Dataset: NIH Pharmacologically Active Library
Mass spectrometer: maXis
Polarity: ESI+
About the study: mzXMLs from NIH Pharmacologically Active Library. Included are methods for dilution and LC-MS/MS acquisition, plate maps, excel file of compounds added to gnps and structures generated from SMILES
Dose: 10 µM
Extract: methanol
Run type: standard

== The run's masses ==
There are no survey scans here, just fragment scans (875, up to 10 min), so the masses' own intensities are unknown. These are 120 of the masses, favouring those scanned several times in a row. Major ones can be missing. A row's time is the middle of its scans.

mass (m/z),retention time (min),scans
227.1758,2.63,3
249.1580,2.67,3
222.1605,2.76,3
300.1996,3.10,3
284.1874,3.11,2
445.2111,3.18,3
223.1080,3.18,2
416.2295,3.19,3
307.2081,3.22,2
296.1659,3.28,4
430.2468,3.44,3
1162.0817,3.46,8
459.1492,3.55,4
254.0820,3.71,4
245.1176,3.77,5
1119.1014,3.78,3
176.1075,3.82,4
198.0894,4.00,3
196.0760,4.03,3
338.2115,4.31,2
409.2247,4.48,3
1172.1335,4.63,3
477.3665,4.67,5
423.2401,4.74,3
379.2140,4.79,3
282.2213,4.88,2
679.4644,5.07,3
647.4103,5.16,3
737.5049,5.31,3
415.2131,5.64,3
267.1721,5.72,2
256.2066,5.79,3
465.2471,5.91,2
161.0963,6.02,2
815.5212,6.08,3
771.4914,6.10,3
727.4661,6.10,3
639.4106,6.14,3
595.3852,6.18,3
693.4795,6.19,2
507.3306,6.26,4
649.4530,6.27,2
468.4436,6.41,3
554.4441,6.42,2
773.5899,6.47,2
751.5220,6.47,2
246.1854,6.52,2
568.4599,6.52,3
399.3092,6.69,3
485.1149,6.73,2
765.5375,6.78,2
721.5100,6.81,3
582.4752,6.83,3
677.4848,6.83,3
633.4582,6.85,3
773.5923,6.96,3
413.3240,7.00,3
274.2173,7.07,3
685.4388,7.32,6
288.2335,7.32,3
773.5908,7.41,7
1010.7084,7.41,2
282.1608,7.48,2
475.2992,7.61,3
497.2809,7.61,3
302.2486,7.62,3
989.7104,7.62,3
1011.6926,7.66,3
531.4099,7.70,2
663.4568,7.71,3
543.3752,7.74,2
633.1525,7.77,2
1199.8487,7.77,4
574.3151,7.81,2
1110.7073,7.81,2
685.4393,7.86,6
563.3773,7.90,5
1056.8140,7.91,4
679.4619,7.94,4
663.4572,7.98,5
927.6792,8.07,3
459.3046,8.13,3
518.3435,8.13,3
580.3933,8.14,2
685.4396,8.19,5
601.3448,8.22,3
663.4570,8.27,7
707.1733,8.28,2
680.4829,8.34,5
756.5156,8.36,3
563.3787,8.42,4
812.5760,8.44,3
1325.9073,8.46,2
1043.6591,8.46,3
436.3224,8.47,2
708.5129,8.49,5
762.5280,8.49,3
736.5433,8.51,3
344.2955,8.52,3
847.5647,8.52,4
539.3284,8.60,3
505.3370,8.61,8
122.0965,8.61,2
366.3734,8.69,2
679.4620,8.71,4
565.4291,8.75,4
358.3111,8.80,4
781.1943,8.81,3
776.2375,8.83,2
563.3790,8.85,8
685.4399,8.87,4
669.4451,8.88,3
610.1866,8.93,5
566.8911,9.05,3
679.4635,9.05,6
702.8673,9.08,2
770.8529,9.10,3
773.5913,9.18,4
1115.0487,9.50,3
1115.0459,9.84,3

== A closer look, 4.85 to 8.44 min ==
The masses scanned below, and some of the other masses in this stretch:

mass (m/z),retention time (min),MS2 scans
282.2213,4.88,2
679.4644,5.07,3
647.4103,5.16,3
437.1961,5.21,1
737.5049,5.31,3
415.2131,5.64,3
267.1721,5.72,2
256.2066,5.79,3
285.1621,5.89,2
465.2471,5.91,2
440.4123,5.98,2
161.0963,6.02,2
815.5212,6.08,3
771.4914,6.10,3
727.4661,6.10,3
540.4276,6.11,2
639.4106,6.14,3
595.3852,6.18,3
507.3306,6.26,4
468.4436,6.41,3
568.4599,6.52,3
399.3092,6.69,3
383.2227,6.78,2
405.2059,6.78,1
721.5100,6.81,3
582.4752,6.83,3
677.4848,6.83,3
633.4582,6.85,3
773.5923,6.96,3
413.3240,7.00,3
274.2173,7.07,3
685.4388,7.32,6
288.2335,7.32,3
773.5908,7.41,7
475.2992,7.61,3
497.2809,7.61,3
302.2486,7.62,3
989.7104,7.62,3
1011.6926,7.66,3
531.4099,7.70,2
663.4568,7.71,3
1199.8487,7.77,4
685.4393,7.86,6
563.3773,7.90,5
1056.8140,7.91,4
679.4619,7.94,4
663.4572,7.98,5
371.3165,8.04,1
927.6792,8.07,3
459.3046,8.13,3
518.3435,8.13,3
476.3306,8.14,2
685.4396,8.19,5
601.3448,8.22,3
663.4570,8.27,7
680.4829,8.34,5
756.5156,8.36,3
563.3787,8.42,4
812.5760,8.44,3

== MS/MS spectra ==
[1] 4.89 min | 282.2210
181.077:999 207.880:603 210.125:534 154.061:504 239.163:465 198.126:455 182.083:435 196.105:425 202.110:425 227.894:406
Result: Best ion formula, uncertain: C20H28N+. This scan alone may not settle the call. Much of the strong signal is not assigned to this ion.

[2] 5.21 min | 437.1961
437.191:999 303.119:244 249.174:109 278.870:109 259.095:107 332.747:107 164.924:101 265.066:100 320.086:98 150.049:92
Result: Best ion formula, uncertain: C24H30NaO6+. Another ion of the same compound would help confirm this.

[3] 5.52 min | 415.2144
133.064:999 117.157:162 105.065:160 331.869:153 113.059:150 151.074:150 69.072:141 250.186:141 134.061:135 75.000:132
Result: Best ion formula, uncertain: C24H31O6+. This scan alone may not settle the call. Much of the strong signal is not assigned to this ion.

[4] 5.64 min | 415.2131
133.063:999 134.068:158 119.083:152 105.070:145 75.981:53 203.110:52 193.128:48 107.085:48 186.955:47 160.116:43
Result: Best ion formula, uncertain: C24H31O6+. This scan alone may not settle the call. (p = 0.76).
Fragment ions:
105.070: C8H9+
107.085: C8H11+
133.063: C9H9O+

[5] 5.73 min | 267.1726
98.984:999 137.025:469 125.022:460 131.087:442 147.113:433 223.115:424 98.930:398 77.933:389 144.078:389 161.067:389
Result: Ion formula C12H28O4P+; adduct and structure open. This scan alone may not settle the call. Much of the strong signal is not assigned to this ion.

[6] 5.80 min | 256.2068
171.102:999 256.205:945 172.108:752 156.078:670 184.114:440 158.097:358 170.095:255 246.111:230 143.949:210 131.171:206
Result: Best ion formula, uncertain: C18H26N+. Much of the strong signal is not assigned to this ion.

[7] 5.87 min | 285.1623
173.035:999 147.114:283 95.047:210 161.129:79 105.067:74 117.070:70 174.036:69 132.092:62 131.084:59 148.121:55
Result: Ion C15H26O3P+, likely [M+H]+ of C15H25O3P; structure open. (p = 0.91). Likely class: Benzene and substituted derivatives. This scan alone may not settle the call.
Fragment ions:
117.070: C9H9+
131.084: C10H11+
173.035: C7H10O3P+

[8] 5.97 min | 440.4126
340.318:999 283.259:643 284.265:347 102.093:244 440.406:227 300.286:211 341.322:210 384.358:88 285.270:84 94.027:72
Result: Ion C27H54NO3+, likely [M+H]+ of C27H53NO3; structure open. (p = 0.91). Likely class: Fatty Acyls.
Chance of each structure for C27H53NO3 [M+H]+:
CCCCCCCCCCCCCCCC(=O)OCCN1C(C)(C)CC(O)CC1(C)C (in silico), p=21%
not listed, p=79%
Fragment ions:
94.027: C5H4NO+
283.259: C18H35O2+
300.286: C18H38NO2+
340.318: C21H42NO2+
440.406: C27H54NO3+ precursor

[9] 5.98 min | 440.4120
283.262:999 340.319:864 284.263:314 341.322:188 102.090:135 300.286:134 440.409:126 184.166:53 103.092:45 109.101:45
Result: Ion C27H54NO3+, likely [M+H]+ of C27H53NO3; structure open. (p = 0.94). Likely class: Fatty Acyls.
Chance of each structure for C27H53NO3 [M+H]+:
CCCCCCCCCCCCCCCC(=O)OCCN1C(C)(C)CC(O)CC1(C)C (in silico), p=21%
not listed, p=79%
Fragment ions:
102.090: C5H12NO+
109.101: C8H13+
283.262: C18H35O2+
300.286: C18H38NO2+
340.319: C21H42NO2+
440.409: C27H54NO3+ precursor

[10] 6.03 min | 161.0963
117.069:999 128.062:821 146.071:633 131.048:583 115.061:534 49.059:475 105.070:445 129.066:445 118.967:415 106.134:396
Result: Best ion formula, uncertain: C11H13O+. Much of the strong signal is not assigned to this ion.

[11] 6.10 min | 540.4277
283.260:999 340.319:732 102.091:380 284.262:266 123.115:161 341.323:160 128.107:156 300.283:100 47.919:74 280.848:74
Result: Best ion formula, uncertain: C31H58NO6+. This scan alone may not settle the call. (p = 0.79).
Fragment ions:
102.091: C5H12NO+
128.107: C7H14NO+
283.260: C18H35O2+
340.319: C21H42NO2+

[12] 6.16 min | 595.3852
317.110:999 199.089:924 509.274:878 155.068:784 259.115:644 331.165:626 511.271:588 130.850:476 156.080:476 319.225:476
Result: Best ion formula, uncertain: C33H55O9+. This scan alone may not settle the call.

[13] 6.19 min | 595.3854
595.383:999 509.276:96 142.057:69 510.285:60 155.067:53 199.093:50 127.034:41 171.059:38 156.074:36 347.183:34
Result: Best ion formula, uncertain: C33H55O9+. This scan alone may not settle the call.

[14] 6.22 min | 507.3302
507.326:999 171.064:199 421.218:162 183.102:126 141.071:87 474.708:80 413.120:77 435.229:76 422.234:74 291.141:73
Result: Best ion formula, uncertain: C29H47O7+. This scan alone may not settle the call.

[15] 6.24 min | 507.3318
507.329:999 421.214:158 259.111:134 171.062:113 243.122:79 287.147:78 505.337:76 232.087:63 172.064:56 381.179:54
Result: Best ion formula, uncertain: C29H47O7+. This scan alone may not settle the call.

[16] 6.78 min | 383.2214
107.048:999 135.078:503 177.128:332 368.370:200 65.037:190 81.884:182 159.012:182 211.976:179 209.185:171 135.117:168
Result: Likely Hexestrol dipropionate, CCC(=O)Oc1ccc(C(CC)C(CC)c2ccc(OC(=O)CC)cc2)cc1 (C24H30O4, [M+H]+). Much of the strong signal is not assigned to this ion.

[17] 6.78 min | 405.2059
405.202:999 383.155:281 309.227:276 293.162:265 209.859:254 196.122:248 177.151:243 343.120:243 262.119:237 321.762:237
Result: Comes out with scan 16, and the two masses fit one molecule, C24H30O4, as [M+H]+ there and [M+Na]+ here. So this ion is probably C24H30NaO4+.

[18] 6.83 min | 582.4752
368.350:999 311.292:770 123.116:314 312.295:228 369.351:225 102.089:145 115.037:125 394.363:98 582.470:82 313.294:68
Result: Ion formula C34H64NO6+; adduct and structure open. (p = 0.93).
Fragment ions:
102.089: C5H12NO+
115.037: C5H7O3+
123.116: C9H15+
311.292: C20H39O2+
368.350: C23H46NO2+
394.363: C25H48NO2+
582.470: C34H64NO6+ precursor

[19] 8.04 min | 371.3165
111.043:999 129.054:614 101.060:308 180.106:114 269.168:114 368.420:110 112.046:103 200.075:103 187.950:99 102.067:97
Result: Ion formula C22H43O4+; adduct and structure open. (p = 0.95).
Fragment ions:
101.060: C5H9O2+
111.043: C6H7O2+
129.054: C6H9O3+

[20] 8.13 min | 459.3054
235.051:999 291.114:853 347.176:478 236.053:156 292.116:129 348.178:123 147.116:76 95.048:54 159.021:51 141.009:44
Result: Ion C28H44O3P+, likely [M+H]+ of C28H43O3P; structure open. (p = 0.91). Likely class: Benzene and substituted derivatives.
Chance of each structure for C28H43O3P [M+H]+:
bis(2,4-ditert-butylphenyl) hydrogen phosphite, CC(C)(C)c1ccc(OP(O)Oc2ccc(C(C)(C)C)cc2C(C)(C)C)c(C(C)(C)C)c1, p=49%
bis(3,5-ditert-butylphenyl) hydrogen phosphite, CC(C)(C)c1cc(OP(O)Oc2cc(C(C)(C)C)cc(C(C)(C)C)c2)cc(C(C)(C)C)c1, p=3%
bis(3,4-ditert-butylphenyl) hydrogen phosphite, CC(C)(C)c1ccc(OP(O)Oc2ccc(C(C)(C)C)c(C(C)(C)C)c2)cc1C(C)(C)C, p=3%
not listed, p=45%
Fragment ions:
147.116: C11H15+
159.021: C6H8O3P+
291.114: C16H20O3P+
347.176: C20H28O3P+

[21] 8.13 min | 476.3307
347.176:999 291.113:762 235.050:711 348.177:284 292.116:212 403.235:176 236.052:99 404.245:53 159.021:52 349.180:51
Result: Comes out with scan 20, and together they fit one molecule, C28H43O3P, as [M+H]+ there and [M+NH4]+ here. Tentatively bis(2,4-ditert-butylphenyl) hydrogen phosphite, CC(C)(C)c1ccc(OP(O)Oc2ccc(C(C)(C)C)cc2C(C)(C)C)c(C(C)(C)C)c1 (C28H43O3P, [M+NH4]+). (p = 0.56). Likely class: Benzene and substituted derivatives.
Chance of each structure for C28H43O3P [M+NH4]+:
bis(2,4-ditert-butylphenyl) hydrogen phosphite, CC(C)(C)c1ccc(OP(O)Oc2ccc(C(C)(C)C)cc2C(C)(C)C)c(C(C)(C)C)c1, p=56%
not listed, p=44%
Fragment ions:
235.050: C12H12O3P+
291.113: C16H20O3P+
347.176: C20H28O3P+
403.235: C24H36O3P+ (C4H11N lost)

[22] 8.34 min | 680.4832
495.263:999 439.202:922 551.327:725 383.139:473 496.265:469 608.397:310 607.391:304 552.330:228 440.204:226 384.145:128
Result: Ion formula C42H67NO4P+; adduct and structure open. (p = 0.94). Likely class: Organic phosphoric acids and derivatives.
Fragment ions:
383.139: C22H24O4P+
439.202: C26H32O4P+
495.263: C30H40O4P+
551.327: C34H48O4P+
607.391: C38H56O4P+ (C4H11N lost)

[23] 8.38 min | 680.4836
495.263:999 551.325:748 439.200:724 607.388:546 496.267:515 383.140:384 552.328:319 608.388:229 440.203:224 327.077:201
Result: Ion formula C42H67NO4P+; adduct and structure open. (p = 0.94). Likely class: Organic phosphoric acids and derivatives.
Fragment ions:
383.140: C22H24O4P+
439.200: C26H32O4P+
495.263: C30H40O4P+
551.325: C34H48O4P+
607.388: C38H56O4P+ (C4H11N lost)
608.388: C37H55NO4P+ (C5H12 lost)

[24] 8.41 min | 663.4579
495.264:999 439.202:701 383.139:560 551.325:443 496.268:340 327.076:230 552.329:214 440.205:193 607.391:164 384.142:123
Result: Likely Tris(2,4-di-tert-butylphenyl)phosphate, CC(C)(C)c1ccc(OP(=O)(Oc2ccc(C(C)(C)C)cc2C(C)(C)C)Oc2ccc(C(C)(C)C)cc2C(C)(C)C)c(C(C)(C)C)c1 (C42H63O4P, [M+H]+). (p = 0.83). Likely class: Organic phosphoric acids and derivatives.
Chance of each structure for C42H63O4P [M+H]+:
Tris(2,4-di-tert-butylphenyl)phosphate, CC(C)(C)c1ccc(OP(=O)(Oc2ccc(C(C)(C)C)cc2C(C)(C)C)Oc2ccc(C(C)(C)C)cc2C(C)(C)C)c(C(C)(C)C)c1, p=83%
not listed, p=17%
Fragment ions:
383.139: C22H24O4P+
439.202: C26H32O4P+
495.264: C30H40O4P+
551.325: C34H48O4P+
607.391: C38H56O4P+ (C4H8 lost)

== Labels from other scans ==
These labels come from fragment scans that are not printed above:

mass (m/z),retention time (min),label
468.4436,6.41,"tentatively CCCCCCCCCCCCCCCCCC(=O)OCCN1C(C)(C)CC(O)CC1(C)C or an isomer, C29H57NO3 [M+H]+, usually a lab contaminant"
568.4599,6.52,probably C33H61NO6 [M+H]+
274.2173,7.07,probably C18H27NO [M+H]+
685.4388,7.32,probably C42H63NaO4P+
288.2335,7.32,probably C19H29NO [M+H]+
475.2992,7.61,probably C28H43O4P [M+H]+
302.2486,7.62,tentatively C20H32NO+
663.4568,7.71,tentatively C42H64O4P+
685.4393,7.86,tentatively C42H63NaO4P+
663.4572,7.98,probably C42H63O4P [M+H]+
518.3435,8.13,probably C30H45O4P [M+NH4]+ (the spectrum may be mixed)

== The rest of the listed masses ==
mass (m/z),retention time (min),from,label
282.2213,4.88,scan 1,tentatively C20H28N+ (the spectrum may be mixed)
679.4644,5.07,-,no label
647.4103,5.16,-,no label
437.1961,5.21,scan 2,tentatively C24H30NaO6+
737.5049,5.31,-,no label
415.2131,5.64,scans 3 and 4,tentatively C24H31O6+ (the spectrum may be mixed)
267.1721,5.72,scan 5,probably C12H28O4P+ (the spectrum may be mixed)
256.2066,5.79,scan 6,tentatively C18H26N+ (the spectrum may be mixed)
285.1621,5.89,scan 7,probably C15H25O3P [M+H]+
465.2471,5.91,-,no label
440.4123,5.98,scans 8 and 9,probably C27H53NO3 [M+H]+
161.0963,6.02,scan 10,tentatively C11H13O+ (the spectrum may be mixed)
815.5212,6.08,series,"likely a PEG-type polymer or detergent, one of a series 44.026 Da apart in neutral mass"
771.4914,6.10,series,"likely a PEG-type polymer or detergent, one of a series 44.026 Da apart in neutral mass"
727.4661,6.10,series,"likely a PEG-type polymer or detergent, one of a series 44.026 Da apart in neutral mass"
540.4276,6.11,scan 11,tentatively C31H58NO6+
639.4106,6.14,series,"likely a PEG-type polymer or detergent, one of a series 44.026 Da apart in neutral mass"
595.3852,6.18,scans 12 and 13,"tentatively C33H55O9+, in a PEG-type series, so probably a contaminant"
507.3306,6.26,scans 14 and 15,"tentatively C29H47O7+, in a PEG-type series, so probably a contaminant"
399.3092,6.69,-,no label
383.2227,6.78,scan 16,"likely Hexestrol dipropionate, C24H30O4 [M+H]+ (the spectrum may be mixed)"
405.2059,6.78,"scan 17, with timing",probably [M+Na]+ of the molecule that gives 383.2227 (likely Hexestrol dipropionate)
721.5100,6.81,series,"likely a PEG-type polymer or detergent, one of a series 44.026 Da apart in neutral mass"
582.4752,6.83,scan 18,C34H64NO6+
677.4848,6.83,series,"likely a PEG-type polymer or detergent, one of a series 44.026 Da apart in neutral mass"
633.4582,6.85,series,"likely a PEG-type polymer or detergent, one of a series 44.026 Da apart in neutral mass"
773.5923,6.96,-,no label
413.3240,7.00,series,"likely a PEG-type polymer or detergent, one of a series 44.026 Da apart in neutral mass"
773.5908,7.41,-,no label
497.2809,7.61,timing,probably [M+Na]+ of the molecule that gives 475.2992 (C28H43O4P)
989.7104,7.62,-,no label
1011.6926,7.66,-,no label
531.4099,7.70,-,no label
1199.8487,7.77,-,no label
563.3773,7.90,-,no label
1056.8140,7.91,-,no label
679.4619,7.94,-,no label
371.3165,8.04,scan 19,C22H43O4+
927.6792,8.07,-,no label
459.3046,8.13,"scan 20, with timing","probably [M+H]+ of the molecule that gives 476.3306 (C28H43O3P), usually a lab contaminant"
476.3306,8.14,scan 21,"tentatively bis(2,4-ditert-butylphenyl) hydrogen phosphite, C28H43O3P [M+NH4]+, usually a lab contaminant"
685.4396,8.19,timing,"probably [M+Na]+ of the molecule that gives 663.4570 (likely Tris(2,4-di-tert-butylphenyl)phosphate), usually a lab contaminant"
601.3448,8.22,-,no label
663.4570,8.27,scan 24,"likely Tris(2,4-di-tert-butylphenyl)phosphate, C42H63O4P [M+H]+, usually a lab contaminant"
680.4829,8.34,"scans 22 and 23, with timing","probably [M+NH4]+ of the molecule that gives 663.4570 (likely Tris(2,4-di-tert-butylphenyl)phosphate), usually a lab contaminant"
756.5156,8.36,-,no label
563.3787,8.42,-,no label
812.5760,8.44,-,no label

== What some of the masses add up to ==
- At 6.78 min, 2 masses probably come from one molecule, likely Hexestrol dipropionate (C24H30O4): 383.2227 [M+H]+ and 405.2059 [M+Na]+.
- At 7.61 min, 2 masses probably come from one molecule, C28H43O4P: 475.2992 [M+H]+ and 497.2809 [M+Na]+.
- At 8.14 min, 2 masses probably come from one molecule, tentatively bis(2,4-ditert-butylphenyl) hydrogen phosphite (C28H43O3P), usually a lab contaminant: 476.3306 [M+NH4]+ and 459.3046 [M+H]+.
- At 8.27 min, 3 masses probably come from one molecule, likely Tris(2,4-di-tert-butylphenyl)phosphate (C42H63O4P), usually a lab contaminant: 663.4570 [M+H]+, 685.4396 [M+Na]+ and 680.4829 [M+NH4]+.